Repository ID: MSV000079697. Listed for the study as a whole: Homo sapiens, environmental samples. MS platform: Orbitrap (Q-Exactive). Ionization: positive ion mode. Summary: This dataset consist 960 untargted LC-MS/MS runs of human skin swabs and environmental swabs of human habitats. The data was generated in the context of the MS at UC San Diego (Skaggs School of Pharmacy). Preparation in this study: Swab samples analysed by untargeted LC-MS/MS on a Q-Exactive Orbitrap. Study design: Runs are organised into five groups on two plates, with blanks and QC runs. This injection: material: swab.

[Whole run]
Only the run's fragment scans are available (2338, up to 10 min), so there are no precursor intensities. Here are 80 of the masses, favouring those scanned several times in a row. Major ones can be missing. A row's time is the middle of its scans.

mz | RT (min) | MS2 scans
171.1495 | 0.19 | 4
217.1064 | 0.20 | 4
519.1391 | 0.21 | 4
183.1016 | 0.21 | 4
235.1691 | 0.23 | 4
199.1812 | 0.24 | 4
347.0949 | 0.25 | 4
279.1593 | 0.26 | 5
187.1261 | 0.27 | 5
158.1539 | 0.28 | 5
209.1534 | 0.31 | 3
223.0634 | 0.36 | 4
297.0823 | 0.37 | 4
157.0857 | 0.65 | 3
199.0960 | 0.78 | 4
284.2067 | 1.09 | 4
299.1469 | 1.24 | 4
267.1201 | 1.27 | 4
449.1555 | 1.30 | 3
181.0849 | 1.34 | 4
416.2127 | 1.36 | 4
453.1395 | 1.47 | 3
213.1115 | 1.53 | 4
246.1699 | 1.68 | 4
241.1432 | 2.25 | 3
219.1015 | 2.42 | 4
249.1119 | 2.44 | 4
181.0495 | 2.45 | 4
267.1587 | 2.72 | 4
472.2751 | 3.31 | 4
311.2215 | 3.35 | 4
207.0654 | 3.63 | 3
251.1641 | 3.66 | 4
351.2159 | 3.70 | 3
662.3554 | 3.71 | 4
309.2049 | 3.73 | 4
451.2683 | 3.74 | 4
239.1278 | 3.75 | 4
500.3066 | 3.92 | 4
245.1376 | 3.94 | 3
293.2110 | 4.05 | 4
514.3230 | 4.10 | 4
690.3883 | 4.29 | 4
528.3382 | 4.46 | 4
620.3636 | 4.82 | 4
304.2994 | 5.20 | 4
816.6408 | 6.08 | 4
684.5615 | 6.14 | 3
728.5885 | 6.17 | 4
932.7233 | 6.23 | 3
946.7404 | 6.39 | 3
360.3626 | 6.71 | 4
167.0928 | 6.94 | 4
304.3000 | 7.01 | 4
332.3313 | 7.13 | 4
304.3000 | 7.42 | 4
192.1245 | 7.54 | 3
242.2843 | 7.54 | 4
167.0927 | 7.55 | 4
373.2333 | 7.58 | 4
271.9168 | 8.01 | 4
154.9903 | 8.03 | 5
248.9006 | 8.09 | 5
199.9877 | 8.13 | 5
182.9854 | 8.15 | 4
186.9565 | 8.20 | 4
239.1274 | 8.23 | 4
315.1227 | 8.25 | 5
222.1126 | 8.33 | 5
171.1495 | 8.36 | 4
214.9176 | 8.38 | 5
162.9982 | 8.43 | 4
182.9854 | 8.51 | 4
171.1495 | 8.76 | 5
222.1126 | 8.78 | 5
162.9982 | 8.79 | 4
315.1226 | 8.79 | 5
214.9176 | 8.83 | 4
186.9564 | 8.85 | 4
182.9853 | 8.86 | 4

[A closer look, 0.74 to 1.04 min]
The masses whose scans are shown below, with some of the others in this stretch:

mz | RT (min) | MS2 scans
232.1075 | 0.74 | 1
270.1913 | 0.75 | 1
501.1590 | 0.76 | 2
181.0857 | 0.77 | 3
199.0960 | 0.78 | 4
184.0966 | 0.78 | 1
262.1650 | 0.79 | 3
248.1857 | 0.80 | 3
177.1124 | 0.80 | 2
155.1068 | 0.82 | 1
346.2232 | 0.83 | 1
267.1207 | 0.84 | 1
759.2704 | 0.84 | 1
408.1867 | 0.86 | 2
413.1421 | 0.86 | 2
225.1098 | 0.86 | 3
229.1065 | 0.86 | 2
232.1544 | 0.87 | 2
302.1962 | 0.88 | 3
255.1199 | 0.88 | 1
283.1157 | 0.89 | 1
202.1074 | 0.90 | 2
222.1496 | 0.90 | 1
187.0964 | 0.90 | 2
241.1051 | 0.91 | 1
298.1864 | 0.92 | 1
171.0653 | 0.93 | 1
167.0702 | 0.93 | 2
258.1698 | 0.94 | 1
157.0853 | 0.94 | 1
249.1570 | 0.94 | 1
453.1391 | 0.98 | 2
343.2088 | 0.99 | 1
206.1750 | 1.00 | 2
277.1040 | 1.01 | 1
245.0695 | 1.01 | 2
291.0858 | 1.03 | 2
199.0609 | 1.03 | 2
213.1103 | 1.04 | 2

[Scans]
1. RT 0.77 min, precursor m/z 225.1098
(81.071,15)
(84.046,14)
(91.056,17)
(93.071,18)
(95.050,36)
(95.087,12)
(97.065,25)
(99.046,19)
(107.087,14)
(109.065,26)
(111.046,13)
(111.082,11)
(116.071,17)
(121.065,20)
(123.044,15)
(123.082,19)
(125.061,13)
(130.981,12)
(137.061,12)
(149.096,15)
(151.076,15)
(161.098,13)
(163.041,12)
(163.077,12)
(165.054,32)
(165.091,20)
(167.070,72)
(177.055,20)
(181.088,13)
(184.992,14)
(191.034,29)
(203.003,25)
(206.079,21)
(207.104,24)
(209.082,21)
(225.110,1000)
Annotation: Likely formula C10H18O4 ([M+Na]+, ion C10H18NaO4+).

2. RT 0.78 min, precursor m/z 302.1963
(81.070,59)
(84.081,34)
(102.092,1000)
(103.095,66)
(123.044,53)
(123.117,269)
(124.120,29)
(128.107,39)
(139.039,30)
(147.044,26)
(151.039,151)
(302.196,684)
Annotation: Likely CC1(C)CC(OC(=O)CCC(=O)O)CC(C)(C)N1CCO (C15H27NO5, [M+H]+). (p = 0.71).
Possible structures for C15H27NO5 [M+H]+ (probability): CC1(C)CC(OC(=O)CCC(=O)O)CC(C)(C)N1CCO 0.71; other 0.29
Peaks: 81.070: C6H9+; 102.092: C5H12NO+; 123.044: C7H7O2+; 123.117: C9H15+ (loss of C6H13NO5); 151.039: C8H7O3+; 302.196: C15H28NO5+ (precursor)

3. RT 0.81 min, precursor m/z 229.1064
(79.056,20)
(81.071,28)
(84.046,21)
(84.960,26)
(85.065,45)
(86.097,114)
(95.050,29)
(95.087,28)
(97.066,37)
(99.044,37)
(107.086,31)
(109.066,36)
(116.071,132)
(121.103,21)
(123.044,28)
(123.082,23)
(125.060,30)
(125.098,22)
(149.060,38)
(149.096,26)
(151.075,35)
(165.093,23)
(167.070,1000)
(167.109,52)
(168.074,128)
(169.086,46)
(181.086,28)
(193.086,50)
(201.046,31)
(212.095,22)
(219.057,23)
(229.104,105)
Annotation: Small ions: 86.097 C5H12N+. No formula scored well. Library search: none.

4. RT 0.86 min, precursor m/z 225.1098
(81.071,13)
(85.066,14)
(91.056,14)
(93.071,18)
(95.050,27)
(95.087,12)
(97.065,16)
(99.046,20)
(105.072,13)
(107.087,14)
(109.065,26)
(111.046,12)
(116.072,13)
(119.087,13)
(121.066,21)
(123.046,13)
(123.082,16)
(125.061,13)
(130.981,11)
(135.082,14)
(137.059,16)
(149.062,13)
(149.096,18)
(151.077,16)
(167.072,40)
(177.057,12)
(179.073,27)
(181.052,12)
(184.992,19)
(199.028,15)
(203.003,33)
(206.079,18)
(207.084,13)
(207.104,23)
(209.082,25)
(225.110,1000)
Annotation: Tentative composition C10H18NaO4+. A better scan would help confirm this.

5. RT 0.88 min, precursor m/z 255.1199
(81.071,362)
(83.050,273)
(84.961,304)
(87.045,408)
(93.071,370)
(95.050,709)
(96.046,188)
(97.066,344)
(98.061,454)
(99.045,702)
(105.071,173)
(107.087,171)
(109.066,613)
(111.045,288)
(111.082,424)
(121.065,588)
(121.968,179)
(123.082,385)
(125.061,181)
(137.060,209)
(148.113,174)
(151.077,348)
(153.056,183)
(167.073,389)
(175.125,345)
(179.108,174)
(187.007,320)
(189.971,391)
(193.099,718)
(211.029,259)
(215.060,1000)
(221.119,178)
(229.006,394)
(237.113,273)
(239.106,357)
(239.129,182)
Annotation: Small ions: 99.045 C5H7O2+. No formula scored well. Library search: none.

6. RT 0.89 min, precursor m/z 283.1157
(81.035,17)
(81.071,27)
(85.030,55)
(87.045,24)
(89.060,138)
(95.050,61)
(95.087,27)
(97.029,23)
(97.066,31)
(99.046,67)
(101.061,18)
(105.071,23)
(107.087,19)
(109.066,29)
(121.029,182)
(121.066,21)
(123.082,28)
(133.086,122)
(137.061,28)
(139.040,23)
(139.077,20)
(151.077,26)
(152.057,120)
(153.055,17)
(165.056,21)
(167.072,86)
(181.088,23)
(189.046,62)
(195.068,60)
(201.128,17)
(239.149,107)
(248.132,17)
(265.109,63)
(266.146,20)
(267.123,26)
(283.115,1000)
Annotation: Small ions: 89.060 C4H9O2+. No formula scored well. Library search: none.

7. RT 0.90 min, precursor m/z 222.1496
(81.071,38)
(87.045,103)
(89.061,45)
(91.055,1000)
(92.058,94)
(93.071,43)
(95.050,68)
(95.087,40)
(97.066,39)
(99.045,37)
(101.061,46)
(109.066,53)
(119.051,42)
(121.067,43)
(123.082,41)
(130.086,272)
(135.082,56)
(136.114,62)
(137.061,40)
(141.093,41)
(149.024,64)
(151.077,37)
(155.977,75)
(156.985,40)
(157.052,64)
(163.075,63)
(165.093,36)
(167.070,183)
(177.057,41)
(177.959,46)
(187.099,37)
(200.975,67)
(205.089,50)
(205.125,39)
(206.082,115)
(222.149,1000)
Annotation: Tentative composition C13H20NO2+. A better scan would help confirm this. (p = 0.85).
Peaks: 87.045: C4H7O2+ (loss of C9H13N); 91.055: C7H7+ (loss of C6H13NO2); 95.050: C6H7O+ (loss of C7H13NO); 130.086: C6H12NO2+ (loss of C7H8); 163.075: C10H11O2+ (loss of C3H9N); 222.149: C13H20NO2+ (precursor)

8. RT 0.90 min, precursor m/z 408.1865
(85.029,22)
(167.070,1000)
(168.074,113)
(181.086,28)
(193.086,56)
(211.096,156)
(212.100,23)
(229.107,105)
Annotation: Tentatively COc1cc(CC(O)CO)cc(OC)c1OC1OC(CO)C(O)C(O)C1O or a related isomer (C17H26O10, [M+NH4]+). (p = 0.53).
Peaks: 167.070: C9H11O3+; 193.086: C11H13O3+; 211.096: C11H15O4+ (loss of C6H15NO6); 229.107: C11H17O5+ (loss of C6H13NO5)

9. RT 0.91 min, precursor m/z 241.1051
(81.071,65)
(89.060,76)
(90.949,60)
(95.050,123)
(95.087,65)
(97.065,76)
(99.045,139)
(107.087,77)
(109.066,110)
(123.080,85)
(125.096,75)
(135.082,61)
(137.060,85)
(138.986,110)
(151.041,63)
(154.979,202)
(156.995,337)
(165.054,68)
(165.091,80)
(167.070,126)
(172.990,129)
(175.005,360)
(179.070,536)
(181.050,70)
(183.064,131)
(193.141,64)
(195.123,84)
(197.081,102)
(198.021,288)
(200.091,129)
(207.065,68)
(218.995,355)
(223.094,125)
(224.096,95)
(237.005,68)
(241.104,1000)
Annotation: Precursor loses H2O to 223.094. Small ions: 125.096 C8H13O+, 97.065 C6H9O+, 89.060 C4H9O2+. No formula scored well. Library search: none.

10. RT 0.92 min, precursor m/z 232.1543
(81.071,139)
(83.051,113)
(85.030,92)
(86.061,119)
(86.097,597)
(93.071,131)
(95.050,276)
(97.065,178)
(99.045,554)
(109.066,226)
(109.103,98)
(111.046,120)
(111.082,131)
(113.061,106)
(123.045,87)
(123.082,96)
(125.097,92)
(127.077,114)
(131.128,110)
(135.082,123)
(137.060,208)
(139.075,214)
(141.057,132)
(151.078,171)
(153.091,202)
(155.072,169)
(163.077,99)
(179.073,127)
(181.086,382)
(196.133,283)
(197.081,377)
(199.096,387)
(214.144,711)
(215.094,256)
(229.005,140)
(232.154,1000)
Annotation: Ion formula C11H22NO4+; adduct and structure open.

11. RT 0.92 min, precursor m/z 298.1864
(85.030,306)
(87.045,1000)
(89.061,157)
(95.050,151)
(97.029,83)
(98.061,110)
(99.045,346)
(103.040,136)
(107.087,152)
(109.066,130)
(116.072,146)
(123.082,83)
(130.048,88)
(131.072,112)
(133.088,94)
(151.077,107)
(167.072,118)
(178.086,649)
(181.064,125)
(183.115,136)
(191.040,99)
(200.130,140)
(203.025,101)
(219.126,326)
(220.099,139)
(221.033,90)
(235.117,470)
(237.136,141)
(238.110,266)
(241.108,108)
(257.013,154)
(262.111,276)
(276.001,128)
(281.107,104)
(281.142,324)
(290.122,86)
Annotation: Ion formula C12H28NO7+; adduct and structure open. A better scan would help confirm this.

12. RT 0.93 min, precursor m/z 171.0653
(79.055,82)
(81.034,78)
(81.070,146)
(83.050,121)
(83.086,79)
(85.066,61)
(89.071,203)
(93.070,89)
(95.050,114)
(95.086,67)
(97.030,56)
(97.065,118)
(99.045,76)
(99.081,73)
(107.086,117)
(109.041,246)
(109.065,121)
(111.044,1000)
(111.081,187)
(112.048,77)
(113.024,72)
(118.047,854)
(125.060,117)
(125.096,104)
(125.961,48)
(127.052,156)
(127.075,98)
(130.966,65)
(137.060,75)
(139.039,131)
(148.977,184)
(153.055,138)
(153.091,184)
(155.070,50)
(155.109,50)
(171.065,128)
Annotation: Likely formula C8H10O4 ([M+H]+, ion C8H11O4+). (p = 0.96).
Peaks: 79.055: C6H7+ (loss of C2H4O4); 81.034: C5H5O+ (loss of C3H6O3); 81.070: C6H9+ (loss of C2H2O4); 83.050: C5H7O+ (loss of C3H4O3); 83.086: C6H11+ (loss of C2O4); 93.070: C7H9+ (loss of CH2O4); 95.050: C6H7O+ (loss of C2H4O3); 97.065: C6H9O+ (loss of C2H2O3); 99.045: C5H7O2+ (loss of C3H4O2); 99.081: C6H11O+ (loss of C2O3); 109.065: C7H9O+ (loss of CH2O3); 111.044: C6H7O2+ (loss of C2H4O2); 113.024: C5H5O3+ (loss of C3H6O); 125.060: C7H9O2+ (loss of CH2O2); 127.075: C7H11O2+ (loss of CO2); 139.039: C7H7O3+ (loss of CH4O); 153.055: C8H9O3+ (loss of H2O); 171.065: C8H11O4+ (precursor)

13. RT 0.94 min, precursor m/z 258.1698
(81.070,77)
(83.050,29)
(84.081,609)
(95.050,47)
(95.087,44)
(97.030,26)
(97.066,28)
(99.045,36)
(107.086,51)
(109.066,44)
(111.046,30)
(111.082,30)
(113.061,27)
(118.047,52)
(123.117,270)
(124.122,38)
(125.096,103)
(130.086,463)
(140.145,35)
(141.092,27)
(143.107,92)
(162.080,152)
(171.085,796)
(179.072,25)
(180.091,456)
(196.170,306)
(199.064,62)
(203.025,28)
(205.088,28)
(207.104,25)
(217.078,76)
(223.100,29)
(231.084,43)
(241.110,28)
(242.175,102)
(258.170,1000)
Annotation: Tentative composition C13H24NO4+. (p = 0.59).
Peaks: 81.070: C6H9+ (loss of C7H15NO4); 84.081: C5H10N+ (loss of C8H14O4); 95.050: C6H7O+ (loss of C7H17NO3); 107.086: C8H11+ (loss of C5H13NO4); 123.117: C9H15+ (loss of C4H9NO4); 125.096: C8H13O+ (loss of C5H11NO3); 130.086: C6H12NO2+ (loss of C7H12O2); 143.107: C8H15O2+ (loss of C5H9NO2); 196.170: C12H22NO+ (loss of CH2O3); 258.170: C13H24NO4+ (precursor)

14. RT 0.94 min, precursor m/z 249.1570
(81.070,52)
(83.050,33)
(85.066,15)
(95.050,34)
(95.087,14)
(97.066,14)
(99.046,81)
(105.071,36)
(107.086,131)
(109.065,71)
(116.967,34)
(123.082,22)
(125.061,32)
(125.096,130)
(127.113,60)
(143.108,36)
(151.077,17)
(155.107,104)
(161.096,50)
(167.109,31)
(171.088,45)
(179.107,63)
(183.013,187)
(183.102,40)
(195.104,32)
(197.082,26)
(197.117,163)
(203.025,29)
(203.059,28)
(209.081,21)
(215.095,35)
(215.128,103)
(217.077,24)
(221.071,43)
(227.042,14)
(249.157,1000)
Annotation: Ion formula C12H22N2NaO2+; adduct and structure open. A better scan would help confirm this. (p = 0.96).
Possible structures for C6H11NO [2M+Na]+ (probability): N-Formylpiperidine, O=CN1CCCCC1 0.09; 3-(2-methylpropyl)aziridin-2-one, CC(C)CC1NC1=O 0.03; other 0.88
Peaks: 81.070: C6H9+ (loss of C6H13N2NaO2); 85.066: C5H9O+ (loss of C7H13N2NaO); 95.087: C7H11+ (loss of C5H11N2NaO2); 107.086: C8H11+ (loss of C4H11N2NaO2); 109.065: C7H9O+ (loss of C5H13N2NaO); 123.082: C8H11O+ (loss of C4H11N2NaO); 125.096: C8H13O+ (loss of C4H9N2NaO); 155.107: C9H15O2+ (loss of C3H7N2Na); 161.096: C11H13O+; 179.107: C11H15O2+; 249.157: C12H22N2NaO2+ (precursor)

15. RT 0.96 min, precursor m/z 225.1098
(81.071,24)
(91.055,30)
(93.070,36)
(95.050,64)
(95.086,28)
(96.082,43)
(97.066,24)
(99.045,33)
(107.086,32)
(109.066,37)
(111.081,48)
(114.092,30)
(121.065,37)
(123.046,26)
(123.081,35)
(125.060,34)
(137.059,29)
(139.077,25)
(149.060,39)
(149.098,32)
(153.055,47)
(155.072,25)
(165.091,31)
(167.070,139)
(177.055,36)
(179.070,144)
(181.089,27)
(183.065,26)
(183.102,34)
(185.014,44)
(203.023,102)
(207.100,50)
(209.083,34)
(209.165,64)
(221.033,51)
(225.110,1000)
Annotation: Likely formula C10H18O4 ([M+Na]+, ion C10H18NaO4+).

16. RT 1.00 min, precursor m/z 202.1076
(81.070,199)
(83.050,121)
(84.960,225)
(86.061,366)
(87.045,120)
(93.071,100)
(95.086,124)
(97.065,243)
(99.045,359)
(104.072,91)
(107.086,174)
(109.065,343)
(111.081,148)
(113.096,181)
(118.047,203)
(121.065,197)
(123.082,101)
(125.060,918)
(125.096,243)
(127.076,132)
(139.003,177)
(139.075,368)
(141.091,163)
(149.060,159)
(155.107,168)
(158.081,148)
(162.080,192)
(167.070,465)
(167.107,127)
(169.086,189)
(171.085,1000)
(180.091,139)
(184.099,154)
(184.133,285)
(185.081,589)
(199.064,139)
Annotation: Ion formula C9H16NO4+; adduct and structure open. May be an in-source fragment. (p = 0.99).
Peaks: 81.070: C6H9+ (loss of C3H7NO4); 83.050: C5H7O+ (loss of C4H9NO3); 87.045: C4H7O2+ (loss of C5H9NO2); 95.086: C7H11+ (loss of C2H5NO4); 97.065: C6H9O+ (loss of C3H7NO3); 99.045: C5H7O2+ (loss of C4H9NO2); 107.086: C8H11+ (loss of CH5NO4); 109.065: C7H9O+ (loss of C2H7NO3); 111.081: C7H11O+ (loss of C2H5NO3); 113.096: C7H13O+ (loss of C2H3NO3); 121.065: C8H9O+; 125.060: C7H9O2+ (loss of C2H7NO2); 125.096: C8H13O+ (loss of CH3NO3); 127.076: C7H11O2+ (loss of C2H5NO2); 139.075: C8H11O2+ (loss of CH5NO2); 141.091: C8H13O2+ (loss of CH3NO2); 149.060: C9H9O2+ (loss of 2 H2O + NH3); 158.081: C7H12NO3+ (loss of C2H4O); 167.070: C9H11O3+ (loss of H2O + NH3); 185.081: C9H13O4+ (loss of NH3)

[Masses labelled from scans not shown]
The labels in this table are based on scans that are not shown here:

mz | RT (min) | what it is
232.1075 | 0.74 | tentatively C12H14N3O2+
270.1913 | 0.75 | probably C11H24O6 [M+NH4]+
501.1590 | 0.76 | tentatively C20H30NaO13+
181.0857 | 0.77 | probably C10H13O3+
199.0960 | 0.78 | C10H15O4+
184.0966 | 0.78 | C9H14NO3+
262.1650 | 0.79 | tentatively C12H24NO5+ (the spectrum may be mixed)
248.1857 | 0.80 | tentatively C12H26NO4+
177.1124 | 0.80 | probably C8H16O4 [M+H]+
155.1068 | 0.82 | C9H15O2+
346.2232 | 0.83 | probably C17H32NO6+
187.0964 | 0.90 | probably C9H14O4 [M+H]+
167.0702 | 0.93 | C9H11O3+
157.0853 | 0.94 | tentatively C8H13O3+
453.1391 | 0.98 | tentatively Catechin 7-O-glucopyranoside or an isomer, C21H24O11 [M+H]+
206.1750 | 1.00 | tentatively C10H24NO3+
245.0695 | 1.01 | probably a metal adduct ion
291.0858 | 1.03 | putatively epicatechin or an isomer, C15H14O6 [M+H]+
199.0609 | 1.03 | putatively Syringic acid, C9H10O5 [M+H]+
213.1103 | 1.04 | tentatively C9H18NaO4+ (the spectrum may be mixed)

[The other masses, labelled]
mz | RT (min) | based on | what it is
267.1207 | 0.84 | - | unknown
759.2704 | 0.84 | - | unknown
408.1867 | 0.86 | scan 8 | tentatively COc1cc(CC(O)CO)cc(OC)c1OC1OC(CO)C(O)C(O)C1O or an isomer, C17H26O10 [M+NH4]+
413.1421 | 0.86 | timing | probably [M+Na]+ of the molecule that gives 408.1867 (tentatively COc1cc(CC(O)CO)cc(OC)c1OC1OC(CO)C(O)C(O)C1O or an isomer)
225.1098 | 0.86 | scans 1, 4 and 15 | probably C10H18O4 [M+Na]+
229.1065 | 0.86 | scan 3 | unknown
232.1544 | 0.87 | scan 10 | probably C11H22NO4+
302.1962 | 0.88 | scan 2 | likely CC1(C)CC(OC(=O)CCC(=O)O)CC(C)(C)N1CCO, C15H27NO5 [M+H]+, usually a lab contaminant
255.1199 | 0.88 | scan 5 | unknown
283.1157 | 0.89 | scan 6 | unknown
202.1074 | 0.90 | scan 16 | C9H16NO4+
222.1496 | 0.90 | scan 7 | tentatively C13H20NO2+
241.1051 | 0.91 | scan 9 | unknown
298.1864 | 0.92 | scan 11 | probably C12H28NO7+
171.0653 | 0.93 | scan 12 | probably C8H10O4 [M+H]+
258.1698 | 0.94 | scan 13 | tentatively C13H24NO4+
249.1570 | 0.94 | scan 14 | probably C12H22N2NaO2+
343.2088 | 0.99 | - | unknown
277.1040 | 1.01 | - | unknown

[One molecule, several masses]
- At 0.86 min, 2 masses probably come from one molecule, tentatively COc1cc(CC(O)CO)cc(OC)c1OC1OC(CO)C(O)C(O)C1O or an isomer (C17H26O10): 408.1867 [M+NH4]+ and 413.1421 [M+Na]+.